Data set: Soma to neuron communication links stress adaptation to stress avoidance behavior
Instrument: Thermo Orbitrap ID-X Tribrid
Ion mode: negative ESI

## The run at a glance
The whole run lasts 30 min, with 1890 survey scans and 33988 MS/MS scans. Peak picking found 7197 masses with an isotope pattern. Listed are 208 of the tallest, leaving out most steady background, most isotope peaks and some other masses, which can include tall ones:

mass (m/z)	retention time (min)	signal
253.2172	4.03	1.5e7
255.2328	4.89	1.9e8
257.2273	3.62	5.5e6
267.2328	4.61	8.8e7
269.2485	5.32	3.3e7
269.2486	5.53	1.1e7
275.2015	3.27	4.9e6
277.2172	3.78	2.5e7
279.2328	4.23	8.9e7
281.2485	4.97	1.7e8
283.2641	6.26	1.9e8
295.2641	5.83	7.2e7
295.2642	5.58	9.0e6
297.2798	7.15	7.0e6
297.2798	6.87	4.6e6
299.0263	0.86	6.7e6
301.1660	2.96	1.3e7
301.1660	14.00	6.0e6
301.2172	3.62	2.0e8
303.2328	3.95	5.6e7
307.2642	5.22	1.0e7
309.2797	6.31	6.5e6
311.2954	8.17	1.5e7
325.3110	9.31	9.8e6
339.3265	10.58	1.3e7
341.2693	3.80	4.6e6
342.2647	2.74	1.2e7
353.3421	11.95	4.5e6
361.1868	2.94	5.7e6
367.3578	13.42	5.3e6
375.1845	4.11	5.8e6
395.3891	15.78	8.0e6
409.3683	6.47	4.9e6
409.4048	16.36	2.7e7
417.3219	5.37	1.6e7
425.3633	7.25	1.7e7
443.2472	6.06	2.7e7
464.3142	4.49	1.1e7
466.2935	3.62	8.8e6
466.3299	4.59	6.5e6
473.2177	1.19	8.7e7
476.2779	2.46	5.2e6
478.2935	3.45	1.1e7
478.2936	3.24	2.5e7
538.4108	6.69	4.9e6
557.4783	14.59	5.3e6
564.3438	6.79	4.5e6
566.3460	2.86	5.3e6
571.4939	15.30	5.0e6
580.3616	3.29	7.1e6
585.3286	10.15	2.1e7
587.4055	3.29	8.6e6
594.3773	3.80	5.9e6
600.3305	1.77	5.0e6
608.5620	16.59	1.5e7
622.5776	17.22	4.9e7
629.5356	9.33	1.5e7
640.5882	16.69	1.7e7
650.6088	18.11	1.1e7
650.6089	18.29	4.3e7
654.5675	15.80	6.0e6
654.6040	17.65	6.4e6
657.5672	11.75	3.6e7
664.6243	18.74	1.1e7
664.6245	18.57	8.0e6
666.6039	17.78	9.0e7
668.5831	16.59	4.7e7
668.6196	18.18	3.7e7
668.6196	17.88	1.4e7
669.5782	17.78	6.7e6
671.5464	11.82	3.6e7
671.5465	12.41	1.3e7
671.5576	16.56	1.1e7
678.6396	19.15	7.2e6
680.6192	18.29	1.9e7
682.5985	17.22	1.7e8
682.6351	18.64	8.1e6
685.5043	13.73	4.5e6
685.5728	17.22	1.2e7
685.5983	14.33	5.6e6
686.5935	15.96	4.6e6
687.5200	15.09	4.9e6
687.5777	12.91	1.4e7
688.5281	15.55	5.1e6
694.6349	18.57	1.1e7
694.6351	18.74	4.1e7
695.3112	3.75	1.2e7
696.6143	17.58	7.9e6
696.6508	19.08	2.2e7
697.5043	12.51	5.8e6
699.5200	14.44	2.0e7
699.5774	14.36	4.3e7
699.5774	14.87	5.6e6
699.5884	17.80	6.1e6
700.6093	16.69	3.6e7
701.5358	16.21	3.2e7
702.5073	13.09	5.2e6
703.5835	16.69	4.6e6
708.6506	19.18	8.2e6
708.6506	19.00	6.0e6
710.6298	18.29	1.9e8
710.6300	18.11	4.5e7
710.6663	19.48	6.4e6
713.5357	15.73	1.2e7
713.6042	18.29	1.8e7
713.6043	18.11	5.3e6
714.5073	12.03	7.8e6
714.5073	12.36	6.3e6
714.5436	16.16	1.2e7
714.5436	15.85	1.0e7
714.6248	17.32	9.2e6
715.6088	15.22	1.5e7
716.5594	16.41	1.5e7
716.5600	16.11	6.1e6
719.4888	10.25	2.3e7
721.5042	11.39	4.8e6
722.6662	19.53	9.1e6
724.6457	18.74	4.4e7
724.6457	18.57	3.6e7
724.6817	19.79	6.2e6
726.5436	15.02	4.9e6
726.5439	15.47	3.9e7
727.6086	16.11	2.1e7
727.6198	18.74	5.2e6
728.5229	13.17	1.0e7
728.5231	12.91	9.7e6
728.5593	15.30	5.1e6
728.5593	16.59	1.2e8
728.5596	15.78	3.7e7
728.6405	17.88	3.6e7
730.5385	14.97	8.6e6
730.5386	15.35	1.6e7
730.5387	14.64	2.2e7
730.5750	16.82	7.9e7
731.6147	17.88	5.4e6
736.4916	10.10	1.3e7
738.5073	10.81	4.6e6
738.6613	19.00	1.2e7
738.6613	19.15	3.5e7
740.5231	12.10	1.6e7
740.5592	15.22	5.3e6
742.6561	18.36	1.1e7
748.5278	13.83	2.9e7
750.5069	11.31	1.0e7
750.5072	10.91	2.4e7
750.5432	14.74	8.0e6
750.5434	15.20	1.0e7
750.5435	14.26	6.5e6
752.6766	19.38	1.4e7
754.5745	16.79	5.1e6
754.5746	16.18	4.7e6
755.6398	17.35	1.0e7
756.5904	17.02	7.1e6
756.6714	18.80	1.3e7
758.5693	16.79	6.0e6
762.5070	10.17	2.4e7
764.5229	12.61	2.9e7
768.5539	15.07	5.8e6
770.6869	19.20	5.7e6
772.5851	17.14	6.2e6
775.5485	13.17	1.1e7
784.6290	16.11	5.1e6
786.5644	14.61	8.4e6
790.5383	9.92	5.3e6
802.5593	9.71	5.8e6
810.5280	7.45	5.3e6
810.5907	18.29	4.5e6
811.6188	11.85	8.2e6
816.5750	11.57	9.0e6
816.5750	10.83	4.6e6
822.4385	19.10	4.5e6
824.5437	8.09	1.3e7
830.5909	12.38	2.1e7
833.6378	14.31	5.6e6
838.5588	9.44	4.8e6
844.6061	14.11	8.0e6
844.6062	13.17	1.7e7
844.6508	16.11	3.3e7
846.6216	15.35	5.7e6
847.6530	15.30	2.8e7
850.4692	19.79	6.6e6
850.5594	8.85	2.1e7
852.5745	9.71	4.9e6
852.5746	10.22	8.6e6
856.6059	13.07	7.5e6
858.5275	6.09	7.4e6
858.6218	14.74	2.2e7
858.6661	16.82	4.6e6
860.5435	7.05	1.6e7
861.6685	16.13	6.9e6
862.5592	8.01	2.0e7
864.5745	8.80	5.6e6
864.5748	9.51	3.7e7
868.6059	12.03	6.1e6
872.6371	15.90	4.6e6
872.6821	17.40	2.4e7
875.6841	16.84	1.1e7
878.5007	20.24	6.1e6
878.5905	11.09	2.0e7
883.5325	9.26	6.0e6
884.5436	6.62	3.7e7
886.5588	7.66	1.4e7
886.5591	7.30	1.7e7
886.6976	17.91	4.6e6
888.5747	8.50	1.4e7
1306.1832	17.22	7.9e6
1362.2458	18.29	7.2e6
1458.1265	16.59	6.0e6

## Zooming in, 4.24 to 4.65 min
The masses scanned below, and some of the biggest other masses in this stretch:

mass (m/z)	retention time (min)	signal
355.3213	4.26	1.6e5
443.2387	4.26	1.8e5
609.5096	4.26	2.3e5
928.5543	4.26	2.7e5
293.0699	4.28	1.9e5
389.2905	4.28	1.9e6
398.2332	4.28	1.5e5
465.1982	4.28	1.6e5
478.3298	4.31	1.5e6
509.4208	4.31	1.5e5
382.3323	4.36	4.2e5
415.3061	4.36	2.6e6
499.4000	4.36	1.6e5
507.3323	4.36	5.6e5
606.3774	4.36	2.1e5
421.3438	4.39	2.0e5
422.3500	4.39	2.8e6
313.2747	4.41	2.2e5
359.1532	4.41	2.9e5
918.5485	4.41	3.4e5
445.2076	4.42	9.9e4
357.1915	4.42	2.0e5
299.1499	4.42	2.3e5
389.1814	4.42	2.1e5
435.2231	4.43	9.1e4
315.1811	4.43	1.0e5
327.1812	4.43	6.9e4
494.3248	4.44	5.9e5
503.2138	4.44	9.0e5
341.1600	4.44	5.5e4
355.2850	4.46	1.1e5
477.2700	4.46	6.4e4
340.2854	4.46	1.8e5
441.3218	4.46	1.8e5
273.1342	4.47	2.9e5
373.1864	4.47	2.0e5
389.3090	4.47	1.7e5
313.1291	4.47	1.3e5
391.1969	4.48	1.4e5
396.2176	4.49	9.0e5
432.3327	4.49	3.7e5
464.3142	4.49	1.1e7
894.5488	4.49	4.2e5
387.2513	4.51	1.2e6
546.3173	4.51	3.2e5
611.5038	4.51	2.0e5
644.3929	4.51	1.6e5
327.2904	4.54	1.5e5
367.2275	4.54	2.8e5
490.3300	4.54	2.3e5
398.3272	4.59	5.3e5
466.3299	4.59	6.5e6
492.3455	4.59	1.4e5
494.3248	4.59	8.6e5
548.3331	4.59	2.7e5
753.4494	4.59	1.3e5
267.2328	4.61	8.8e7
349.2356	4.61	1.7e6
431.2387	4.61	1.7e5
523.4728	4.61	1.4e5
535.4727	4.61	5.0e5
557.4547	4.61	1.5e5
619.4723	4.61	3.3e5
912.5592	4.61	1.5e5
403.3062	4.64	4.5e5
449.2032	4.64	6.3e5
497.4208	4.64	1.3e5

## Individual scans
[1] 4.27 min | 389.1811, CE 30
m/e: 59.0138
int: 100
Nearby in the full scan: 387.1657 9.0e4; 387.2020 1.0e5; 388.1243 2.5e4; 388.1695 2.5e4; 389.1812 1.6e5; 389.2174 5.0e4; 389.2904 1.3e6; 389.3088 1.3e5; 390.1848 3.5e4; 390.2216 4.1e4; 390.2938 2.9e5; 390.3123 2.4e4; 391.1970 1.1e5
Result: The ion is C18H29O9-.
Annotated peaks:
  59.0138 C2H3O2-

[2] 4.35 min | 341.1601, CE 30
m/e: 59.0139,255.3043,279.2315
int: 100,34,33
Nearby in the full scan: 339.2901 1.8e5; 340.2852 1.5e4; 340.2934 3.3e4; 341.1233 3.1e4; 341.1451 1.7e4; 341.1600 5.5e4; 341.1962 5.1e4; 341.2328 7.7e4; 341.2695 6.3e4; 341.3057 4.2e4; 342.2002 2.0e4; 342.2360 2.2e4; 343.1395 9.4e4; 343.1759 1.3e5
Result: Best ion formula, uncertain: C17H25O7-. The spectrum may be mixed.
Annotated peaks:
  59.0139 C2H3O2-

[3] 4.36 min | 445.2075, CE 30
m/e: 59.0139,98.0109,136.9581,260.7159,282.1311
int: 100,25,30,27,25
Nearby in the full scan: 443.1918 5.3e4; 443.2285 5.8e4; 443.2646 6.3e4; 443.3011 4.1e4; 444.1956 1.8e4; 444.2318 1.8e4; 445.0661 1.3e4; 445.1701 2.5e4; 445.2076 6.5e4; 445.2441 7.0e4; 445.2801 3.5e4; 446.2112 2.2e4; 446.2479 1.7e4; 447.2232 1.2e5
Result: The ion is C21H33O10-. This scan alone may not settle the call. The spectrum may be mixed.
Annotated peaks:
  59.0139 C2H3O2-

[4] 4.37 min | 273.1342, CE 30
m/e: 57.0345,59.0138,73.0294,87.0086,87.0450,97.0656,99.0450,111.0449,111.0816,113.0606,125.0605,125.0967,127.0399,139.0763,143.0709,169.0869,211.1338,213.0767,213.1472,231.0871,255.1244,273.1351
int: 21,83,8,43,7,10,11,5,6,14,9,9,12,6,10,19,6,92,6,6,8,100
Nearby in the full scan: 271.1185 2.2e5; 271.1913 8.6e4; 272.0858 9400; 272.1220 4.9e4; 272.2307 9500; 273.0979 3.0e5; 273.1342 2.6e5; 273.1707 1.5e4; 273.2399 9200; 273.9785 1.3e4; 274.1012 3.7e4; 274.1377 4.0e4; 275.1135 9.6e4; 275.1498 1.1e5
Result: The ion is C13H21O6-.
Annotated peaks:
  273.1351 C13H21O6- (precursor)
  255.1244 C13H19O5- loss of H2O
  231.0871 C10H15O6- loss of C3H6
  213.0767 C10H13O5- loss of C3H8O
  211.1338 C12H19O3- loss of CH2O3
  169.0869 C9H13O3-
  143.0709 C7H11O3-
  139.0763 C8H11O2-
  127.0399 C6H7O3-
  125.0967 C8H13O-
  125.0605 C7H9O2-
  113.0606 C6H9O2-
  111.0816 C7H11O-
  111.0449 C6H7O2-
  99.0450 C5H7O2-
  97.0656 C6H9O-
  87.0450 C4H7O2-
  87.0086 C3H3O3-
  73.0294 C3H5O2-
  59.0138 C2H3O2-
  57.0345 C3H5O-

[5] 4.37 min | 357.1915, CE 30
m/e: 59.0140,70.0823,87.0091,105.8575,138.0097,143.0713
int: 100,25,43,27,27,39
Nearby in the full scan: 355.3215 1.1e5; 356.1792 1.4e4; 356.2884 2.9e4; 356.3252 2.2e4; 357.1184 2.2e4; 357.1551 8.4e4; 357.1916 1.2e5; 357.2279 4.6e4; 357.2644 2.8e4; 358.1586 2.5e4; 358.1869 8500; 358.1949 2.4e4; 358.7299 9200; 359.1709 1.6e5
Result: The ion is C18H29O7-.
Annotated peaks:
  143.0713 C7H11O3-
  87.0091 C3H3O3-
  59.0140 C2H3O2-

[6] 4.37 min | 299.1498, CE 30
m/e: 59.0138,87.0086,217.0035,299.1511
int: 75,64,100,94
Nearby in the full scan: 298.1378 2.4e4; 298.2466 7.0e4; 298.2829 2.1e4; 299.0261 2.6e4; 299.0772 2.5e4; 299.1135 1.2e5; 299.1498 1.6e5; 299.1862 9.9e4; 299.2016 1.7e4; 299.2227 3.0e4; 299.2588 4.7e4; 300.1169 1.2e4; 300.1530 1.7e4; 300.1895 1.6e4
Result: Best ion formula, uncertain: C15H23O6-. This scan alone may not settle the call. The spectrum may be mixed.
Annotated peaks:
  299.1511 C15H23O6- (precursor)
  87.0086 C3H3O3-
  59.0138 C2H3O2-

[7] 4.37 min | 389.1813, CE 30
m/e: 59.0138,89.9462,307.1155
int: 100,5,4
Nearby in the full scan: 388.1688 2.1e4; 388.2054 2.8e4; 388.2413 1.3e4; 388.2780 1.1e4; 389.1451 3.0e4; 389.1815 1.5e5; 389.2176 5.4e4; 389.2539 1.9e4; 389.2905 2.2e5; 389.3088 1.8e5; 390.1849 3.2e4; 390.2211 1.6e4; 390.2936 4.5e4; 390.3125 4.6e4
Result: Best ion formula, uncertain: C18H29O9-. The spectrum may be mixed.
Annotated peaks:
  59.0138 C2H3O2-

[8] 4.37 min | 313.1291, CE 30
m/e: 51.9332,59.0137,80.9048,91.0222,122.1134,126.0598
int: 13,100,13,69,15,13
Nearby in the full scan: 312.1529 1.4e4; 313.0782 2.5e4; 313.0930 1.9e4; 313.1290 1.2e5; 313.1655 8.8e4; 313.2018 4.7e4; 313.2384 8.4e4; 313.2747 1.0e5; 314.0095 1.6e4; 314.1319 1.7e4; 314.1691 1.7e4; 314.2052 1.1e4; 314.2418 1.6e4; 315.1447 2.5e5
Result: Best ion formula, uncertain: C15H21O7-. This scan alone may not settle the call. The spectrum may be mixed.

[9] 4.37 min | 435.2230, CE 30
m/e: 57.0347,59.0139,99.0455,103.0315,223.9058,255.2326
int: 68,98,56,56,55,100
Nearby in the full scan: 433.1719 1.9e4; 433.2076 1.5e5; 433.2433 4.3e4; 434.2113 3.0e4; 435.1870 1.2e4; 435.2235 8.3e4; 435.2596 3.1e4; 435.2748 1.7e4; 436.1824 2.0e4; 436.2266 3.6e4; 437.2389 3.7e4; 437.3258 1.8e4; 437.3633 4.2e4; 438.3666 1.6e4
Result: Best ion formula, uncertain: C20H35O10-. Another ion of the same compound would help confirm this.
Annotated peaks:
  255.2326 C16H31O2-
  99.0455 C5H7O2-
  59.0139 C2H3O2-
  57.0347 C3H5O-

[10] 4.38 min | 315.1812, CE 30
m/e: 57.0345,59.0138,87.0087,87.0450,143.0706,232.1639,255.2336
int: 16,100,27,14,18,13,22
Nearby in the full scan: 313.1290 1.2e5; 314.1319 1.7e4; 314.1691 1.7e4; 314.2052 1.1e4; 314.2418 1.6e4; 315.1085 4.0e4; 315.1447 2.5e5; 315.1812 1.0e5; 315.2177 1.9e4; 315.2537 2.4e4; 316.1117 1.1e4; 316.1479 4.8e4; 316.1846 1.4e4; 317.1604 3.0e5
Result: Best ion formula, uncertain: C16H27O6-. The spectrum may be mixed.
Annotated peaks:
  143.0706 C7H11O3-
  87.0450 C4H7O2-
  87.0087 C3H3O3-
  59.0138 C2H3O2-
  57.0345 C3H5O-

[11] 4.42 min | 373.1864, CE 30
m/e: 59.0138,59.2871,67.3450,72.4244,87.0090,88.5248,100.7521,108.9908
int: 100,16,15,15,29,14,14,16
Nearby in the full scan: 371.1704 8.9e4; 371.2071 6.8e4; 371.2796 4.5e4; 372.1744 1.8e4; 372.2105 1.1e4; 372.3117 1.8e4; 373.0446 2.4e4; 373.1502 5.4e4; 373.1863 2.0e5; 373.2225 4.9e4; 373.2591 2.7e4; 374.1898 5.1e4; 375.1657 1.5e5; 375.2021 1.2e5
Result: The ion is C18H29O8-. This scan alone may not settle the call.
Annotated peaks:
  87.0090 C3H3O3-
  59.0138 C2H3O2-

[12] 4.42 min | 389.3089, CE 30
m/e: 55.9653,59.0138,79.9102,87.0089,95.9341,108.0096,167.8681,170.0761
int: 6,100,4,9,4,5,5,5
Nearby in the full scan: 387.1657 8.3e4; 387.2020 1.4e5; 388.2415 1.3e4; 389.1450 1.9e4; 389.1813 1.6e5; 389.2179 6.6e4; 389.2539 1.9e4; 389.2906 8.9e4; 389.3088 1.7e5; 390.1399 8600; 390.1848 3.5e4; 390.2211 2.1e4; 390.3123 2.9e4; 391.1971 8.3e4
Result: Ranked ion formulas (unconfirmed): C22H45O3S- 0.29. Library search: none. The spectrum may be mixed.

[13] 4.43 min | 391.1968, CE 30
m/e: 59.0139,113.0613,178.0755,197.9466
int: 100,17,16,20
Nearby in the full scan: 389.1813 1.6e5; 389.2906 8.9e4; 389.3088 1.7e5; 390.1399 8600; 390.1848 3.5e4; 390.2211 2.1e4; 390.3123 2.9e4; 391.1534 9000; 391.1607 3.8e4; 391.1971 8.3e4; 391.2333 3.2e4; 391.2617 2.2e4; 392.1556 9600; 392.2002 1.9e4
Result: Best ion formula, uncertain: C18H31O9-. The spectrum may be mixed.
Annotated peaks:
  113.0613 C6H9O2-
  59.0139 C2H3O2-

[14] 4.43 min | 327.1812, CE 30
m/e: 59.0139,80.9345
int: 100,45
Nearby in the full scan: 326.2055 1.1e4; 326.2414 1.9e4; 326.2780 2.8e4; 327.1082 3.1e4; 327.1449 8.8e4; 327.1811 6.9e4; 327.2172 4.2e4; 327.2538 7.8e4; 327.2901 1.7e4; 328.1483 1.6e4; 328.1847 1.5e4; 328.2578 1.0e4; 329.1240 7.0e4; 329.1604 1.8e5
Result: The ion is C17H27O6-. This scan alone may not settle the call. The spectrum may be mixed.
Annotated peaks:
  59.0139 C2H3O2-

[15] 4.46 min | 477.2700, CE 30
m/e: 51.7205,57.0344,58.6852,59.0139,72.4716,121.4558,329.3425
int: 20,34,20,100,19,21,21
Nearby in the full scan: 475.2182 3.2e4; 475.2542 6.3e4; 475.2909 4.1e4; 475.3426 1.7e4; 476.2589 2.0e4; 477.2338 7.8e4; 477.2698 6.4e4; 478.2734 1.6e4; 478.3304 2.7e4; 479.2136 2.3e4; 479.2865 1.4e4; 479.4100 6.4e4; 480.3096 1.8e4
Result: Best ion formula, uncertain: C23H41O10-. The spectrum may be mixed.
Annotated peaks:
  59.0139 C2H3O2-
  57.0344 C3H5O-

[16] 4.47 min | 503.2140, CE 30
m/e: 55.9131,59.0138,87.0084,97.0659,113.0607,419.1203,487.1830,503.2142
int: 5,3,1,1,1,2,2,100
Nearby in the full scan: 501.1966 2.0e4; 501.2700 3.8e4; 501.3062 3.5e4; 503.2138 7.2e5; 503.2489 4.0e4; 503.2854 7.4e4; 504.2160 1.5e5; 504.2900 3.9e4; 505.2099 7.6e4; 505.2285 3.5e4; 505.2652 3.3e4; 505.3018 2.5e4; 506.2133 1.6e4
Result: No formula scored well. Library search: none.

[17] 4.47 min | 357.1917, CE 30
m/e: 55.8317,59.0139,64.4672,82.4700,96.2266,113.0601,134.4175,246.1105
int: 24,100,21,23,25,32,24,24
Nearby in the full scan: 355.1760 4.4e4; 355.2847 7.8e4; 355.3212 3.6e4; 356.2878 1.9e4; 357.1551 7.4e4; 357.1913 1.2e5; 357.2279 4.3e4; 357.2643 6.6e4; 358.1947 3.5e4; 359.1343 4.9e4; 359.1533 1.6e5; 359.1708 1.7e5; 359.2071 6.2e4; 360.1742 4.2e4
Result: The ion is C18H29O7-. The spectrum may be mixed.
Annotated peaks:
  113.0601 C6H9O2-
  59.0139 C2H3O2-

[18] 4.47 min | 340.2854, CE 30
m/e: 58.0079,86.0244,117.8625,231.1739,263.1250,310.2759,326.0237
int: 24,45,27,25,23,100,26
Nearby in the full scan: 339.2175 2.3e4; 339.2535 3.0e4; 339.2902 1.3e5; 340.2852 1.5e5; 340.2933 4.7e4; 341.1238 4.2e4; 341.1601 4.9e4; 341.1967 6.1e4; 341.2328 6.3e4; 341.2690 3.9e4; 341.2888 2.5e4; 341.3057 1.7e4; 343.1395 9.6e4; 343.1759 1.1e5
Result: Precursor loses CH2O to 310.2759. Ranked ion formulas (unconfirmed): C20H38NO3- 0.78. If right, neutral C20H39NO3, [M-H]-. Assuming C20H38NO3-: peaks explained: 310.2759 C19H36NO2-, 86.0244 C3H4NO2-. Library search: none.

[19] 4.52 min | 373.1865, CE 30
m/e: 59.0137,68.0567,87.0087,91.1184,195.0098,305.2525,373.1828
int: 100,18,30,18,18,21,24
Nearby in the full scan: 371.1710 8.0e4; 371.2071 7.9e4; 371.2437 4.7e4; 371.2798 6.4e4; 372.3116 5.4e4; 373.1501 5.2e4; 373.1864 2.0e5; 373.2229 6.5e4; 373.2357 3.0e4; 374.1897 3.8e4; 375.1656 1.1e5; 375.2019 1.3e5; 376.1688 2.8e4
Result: Best ion formula, uncertain: C18H29O8-.
Annotated peaks:
  373.1828 C18H29O8- (precursor)
  87.0087 C3H3O3-
  59.0137 C2H3O2-

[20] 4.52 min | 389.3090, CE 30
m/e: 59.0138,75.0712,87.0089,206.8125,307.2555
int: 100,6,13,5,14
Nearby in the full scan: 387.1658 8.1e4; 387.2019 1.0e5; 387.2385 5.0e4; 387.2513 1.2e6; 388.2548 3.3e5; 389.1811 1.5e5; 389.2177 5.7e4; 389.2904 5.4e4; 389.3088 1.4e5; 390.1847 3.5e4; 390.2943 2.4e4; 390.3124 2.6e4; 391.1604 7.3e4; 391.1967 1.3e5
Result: Ranked ion formulas (unconfirmed): C22H45O3S- 0.18. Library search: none. The spectrum may be mixed.

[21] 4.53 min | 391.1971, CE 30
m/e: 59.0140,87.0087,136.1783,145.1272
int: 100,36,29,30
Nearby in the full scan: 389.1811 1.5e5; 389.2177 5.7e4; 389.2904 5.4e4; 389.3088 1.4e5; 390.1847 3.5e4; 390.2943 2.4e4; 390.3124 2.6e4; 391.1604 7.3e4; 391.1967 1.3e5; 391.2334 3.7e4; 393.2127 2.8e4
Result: Best ion formula, uncertain: C18H31O9-.
Annotated peaks:
  87.0087 C3H3O3-
  59.0140 C2H3O2-

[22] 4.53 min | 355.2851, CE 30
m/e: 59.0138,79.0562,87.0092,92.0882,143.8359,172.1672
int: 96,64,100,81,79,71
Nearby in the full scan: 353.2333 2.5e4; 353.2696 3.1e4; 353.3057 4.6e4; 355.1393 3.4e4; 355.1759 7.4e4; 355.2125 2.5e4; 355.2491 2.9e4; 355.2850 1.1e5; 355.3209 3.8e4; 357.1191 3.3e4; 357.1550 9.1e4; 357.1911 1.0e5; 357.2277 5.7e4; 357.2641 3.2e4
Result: Best ion formula, uncertain: C21H39O4-. The spectrum may be mixed.
Annotated peaks:
  87.0092 C3H3O3-
  79.0562 C6H7-
  59.0138 C2H3O2-

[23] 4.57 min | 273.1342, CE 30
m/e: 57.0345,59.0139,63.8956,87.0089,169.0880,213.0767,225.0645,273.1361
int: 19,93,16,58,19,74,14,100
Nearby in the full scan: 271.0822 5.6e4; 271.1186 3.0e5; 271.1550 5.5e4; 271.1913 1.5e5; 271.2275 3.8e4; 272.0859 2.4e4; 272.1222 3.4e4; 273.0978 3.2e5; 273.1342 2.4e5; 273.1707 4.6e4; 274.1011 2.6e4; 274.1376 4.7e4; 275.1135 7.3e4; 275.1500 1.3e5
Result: Ranked ion formulas (unconfirmed): C13H21O6- 0.94. If right, neutral C13H22O6, [M-H]-. Assuming C13H21O6-: fragment formulas: 213.0767 C10H13O5-, 87.0089 C3H3O3-, 59.0139 C2H3O2-, 57.0345 C3H5O-. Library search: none. The spectrum may be mixed.

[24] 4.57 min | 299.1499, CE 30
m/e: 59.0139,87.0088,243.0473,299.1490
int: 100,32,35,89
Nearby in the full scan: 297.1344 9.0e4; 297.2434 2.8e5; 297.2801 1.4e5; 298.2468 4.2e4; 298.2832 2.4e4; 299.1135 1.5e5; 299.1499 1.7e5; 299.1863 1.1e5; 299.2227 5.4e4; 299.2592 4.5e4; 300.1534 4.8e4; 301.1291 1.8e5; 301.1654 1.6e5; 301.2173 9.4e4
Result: Best ion formula, uncertain: C15H23O6-. The spectrum may be mixed.
Annotated peaks:
  299.1490 C15H23O6- (precursor)
  87.0088 C3H3O3-
  59.0139 C2H3O2-

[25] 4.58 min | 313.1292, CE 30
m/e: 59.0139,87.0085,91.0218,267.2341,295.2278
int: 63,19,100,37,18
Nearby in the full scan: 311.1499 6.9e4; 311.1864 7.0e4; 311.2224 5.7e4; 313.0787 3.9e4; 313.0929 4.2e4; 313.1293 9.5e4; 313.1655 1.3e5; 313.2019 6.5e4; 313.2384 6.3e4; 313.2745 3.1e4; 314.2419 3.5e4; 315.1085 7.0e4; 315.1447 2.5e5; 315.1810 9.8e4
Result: Best ion formula, uncertain: C15H21O7-. This scan alone may not settle the call. Much of the strong signal is not assigned to this ion. The spectrum may be mixed.

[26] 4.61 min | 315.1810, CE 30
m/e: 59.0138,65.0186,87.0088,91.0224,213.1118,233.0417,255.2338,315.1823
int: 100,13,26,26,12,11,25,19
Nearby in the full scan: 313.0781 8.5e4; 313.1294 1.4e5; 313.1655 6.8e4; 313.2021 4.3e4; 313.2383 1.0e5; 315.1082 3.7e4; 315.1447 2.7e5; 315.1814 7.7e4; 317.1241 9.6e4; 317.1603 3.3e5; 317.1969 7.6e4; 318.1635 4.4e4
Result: The ion is C16H27O6-. This scan alone may not settle the call. The spectrum may be mixed.
Annotated peaks:
  315.1823 C16H27O6- (precursor)
  87.0088 C3H3O3-
  59.0138 C2H3O2-

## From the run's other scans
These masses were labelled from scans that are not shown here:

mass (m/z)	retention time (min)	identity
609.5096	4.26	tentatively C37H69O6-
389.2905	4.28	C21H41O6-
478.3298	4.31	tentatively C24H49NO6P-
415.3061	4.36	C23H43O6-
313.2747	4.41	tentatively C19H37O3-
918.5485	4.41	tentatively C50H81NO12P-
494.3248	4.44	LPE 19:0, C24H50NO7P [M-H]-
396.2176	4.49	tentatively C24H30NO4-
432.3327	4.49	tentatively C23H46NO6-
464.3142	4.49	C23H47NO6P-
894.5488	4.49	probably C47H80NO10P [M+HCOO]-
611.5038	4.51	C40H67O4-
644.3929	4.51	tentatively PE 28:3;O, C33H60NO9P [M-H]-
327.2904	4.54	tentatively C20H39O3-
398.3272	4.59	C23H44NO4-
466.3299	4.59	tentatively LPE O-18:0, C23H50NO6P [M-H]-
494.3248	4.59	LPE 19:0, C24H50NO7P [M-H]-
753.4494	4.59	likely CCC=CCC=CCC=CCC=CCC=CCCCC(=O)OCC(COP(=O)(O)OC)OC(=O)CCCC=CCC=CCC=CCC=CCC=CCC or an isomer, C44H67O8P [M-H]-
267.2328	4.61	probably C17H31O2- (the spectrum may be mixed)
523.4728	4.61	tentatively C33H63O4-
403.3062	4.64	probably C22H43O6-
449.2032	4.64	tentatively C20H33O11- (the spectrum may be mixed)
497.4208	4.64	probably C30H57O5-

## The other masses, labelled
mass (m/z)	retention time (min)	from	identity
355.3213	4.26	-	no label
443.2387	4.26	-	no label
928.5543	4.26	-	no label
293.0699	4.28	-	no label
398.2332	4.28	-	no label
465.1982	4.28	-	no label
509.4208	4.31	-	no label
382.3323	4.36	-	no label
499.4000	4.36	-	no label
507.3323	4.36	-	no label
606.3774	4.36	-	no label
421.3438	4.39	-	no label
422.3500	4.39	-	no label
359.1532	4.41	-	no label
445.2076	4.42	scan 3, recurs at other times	probably C21H33O10- (the spectrum may be mixed) (perhaps background, or a peak's tail)
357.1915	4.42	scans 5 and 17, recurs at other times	C18H29O7- (perhaps background, or a peak's tail)
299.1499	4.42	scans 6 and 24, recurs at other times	tentatively C15H23O6- (the spectrum may be mixed) (perhaps background, or a peak's tail)
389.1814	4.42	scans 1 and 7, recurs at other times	C18H29O9- (perhaps background, or a peak's tail)
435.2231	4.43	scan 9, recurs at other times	tentatively C20H35O10- (perhaps background, or a peak's tail)
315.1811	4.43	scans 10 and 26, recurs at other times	tentatively C16H27O6- (the spectrum may be mixed) (perhaps background, or a peak's tail)
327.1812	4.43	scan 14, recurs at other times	probably C17H27O6- (the spectrum may be mixed) (perhaps background, or a peak's tail)
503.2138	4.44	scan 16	no label
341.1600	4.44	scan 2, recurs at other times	tentatively C17H25O7- (the spectrum may be mixed) (perhaps background, or a peak's tail)
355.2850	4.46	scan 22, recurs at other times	tentatively C21H39O4- (the spectrum may be mixed) (perhaps background, or a peak's tail)
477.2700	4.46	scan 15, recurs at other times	tentatively C23H41O10- (the spectrum may be mixed) (perhaps background, or a peak's tail)
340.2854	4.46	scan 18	no label
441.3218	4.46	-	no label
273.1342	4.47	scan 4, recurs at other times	C13H21O6- (perhaps background, or a peak's tail)
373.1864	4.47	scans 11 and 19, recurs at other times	probably C18H29O8- (perhaps background, or a peak's tail)
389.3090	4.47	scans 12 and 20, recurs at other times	no label (perhaps background, or a peak's tail)
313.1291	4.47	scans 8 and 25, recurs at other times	tentatively C15H21O7- (the spectrum may be mixed) (perhaps background, or a peak's tail)
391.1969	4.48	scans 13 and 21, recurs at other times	tentatively C18H31O9- (the spectrum may be mixed) (perhaps background, or a peak's tail)
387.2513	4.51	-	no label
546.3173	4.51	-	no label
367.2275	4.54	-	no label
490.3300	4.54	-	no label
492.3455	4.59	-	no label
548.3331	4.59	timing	probably [M-H+CH3COONa]- of the molecule that gives 466.3299 (tentatively LPE O-18:0)
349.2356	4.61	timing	probably [M-H+CH3COONa]- of the molecule that gives 267.2328 (C17H32O2)
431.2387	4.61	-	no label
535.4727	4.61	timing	probably [2M-H]- of the molecule that gives 267.2328 (C17H32O2)
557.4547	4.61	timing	probably [2M+Na-2H]- of the molecule that gives 267.2328 (C17H32O2)
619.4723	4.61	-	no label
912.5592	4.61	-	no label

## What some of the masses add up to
- At 4.59 min, 2 masses probably come from one molecule, tentatively LPE O-18:0 (C23H50NO6P): 466.3299 [M-H]- and 548.3331 [M-H+CH3COONa]-.
- At 4.61 min, 4 masses probably come from one molecule, C17H32O2: 267.2328 [M-H]-, 349.2356 [M-H+CH3COONa]-, 535.4727 [2M-H]- and 557.4547 [2M+Na-2H]-.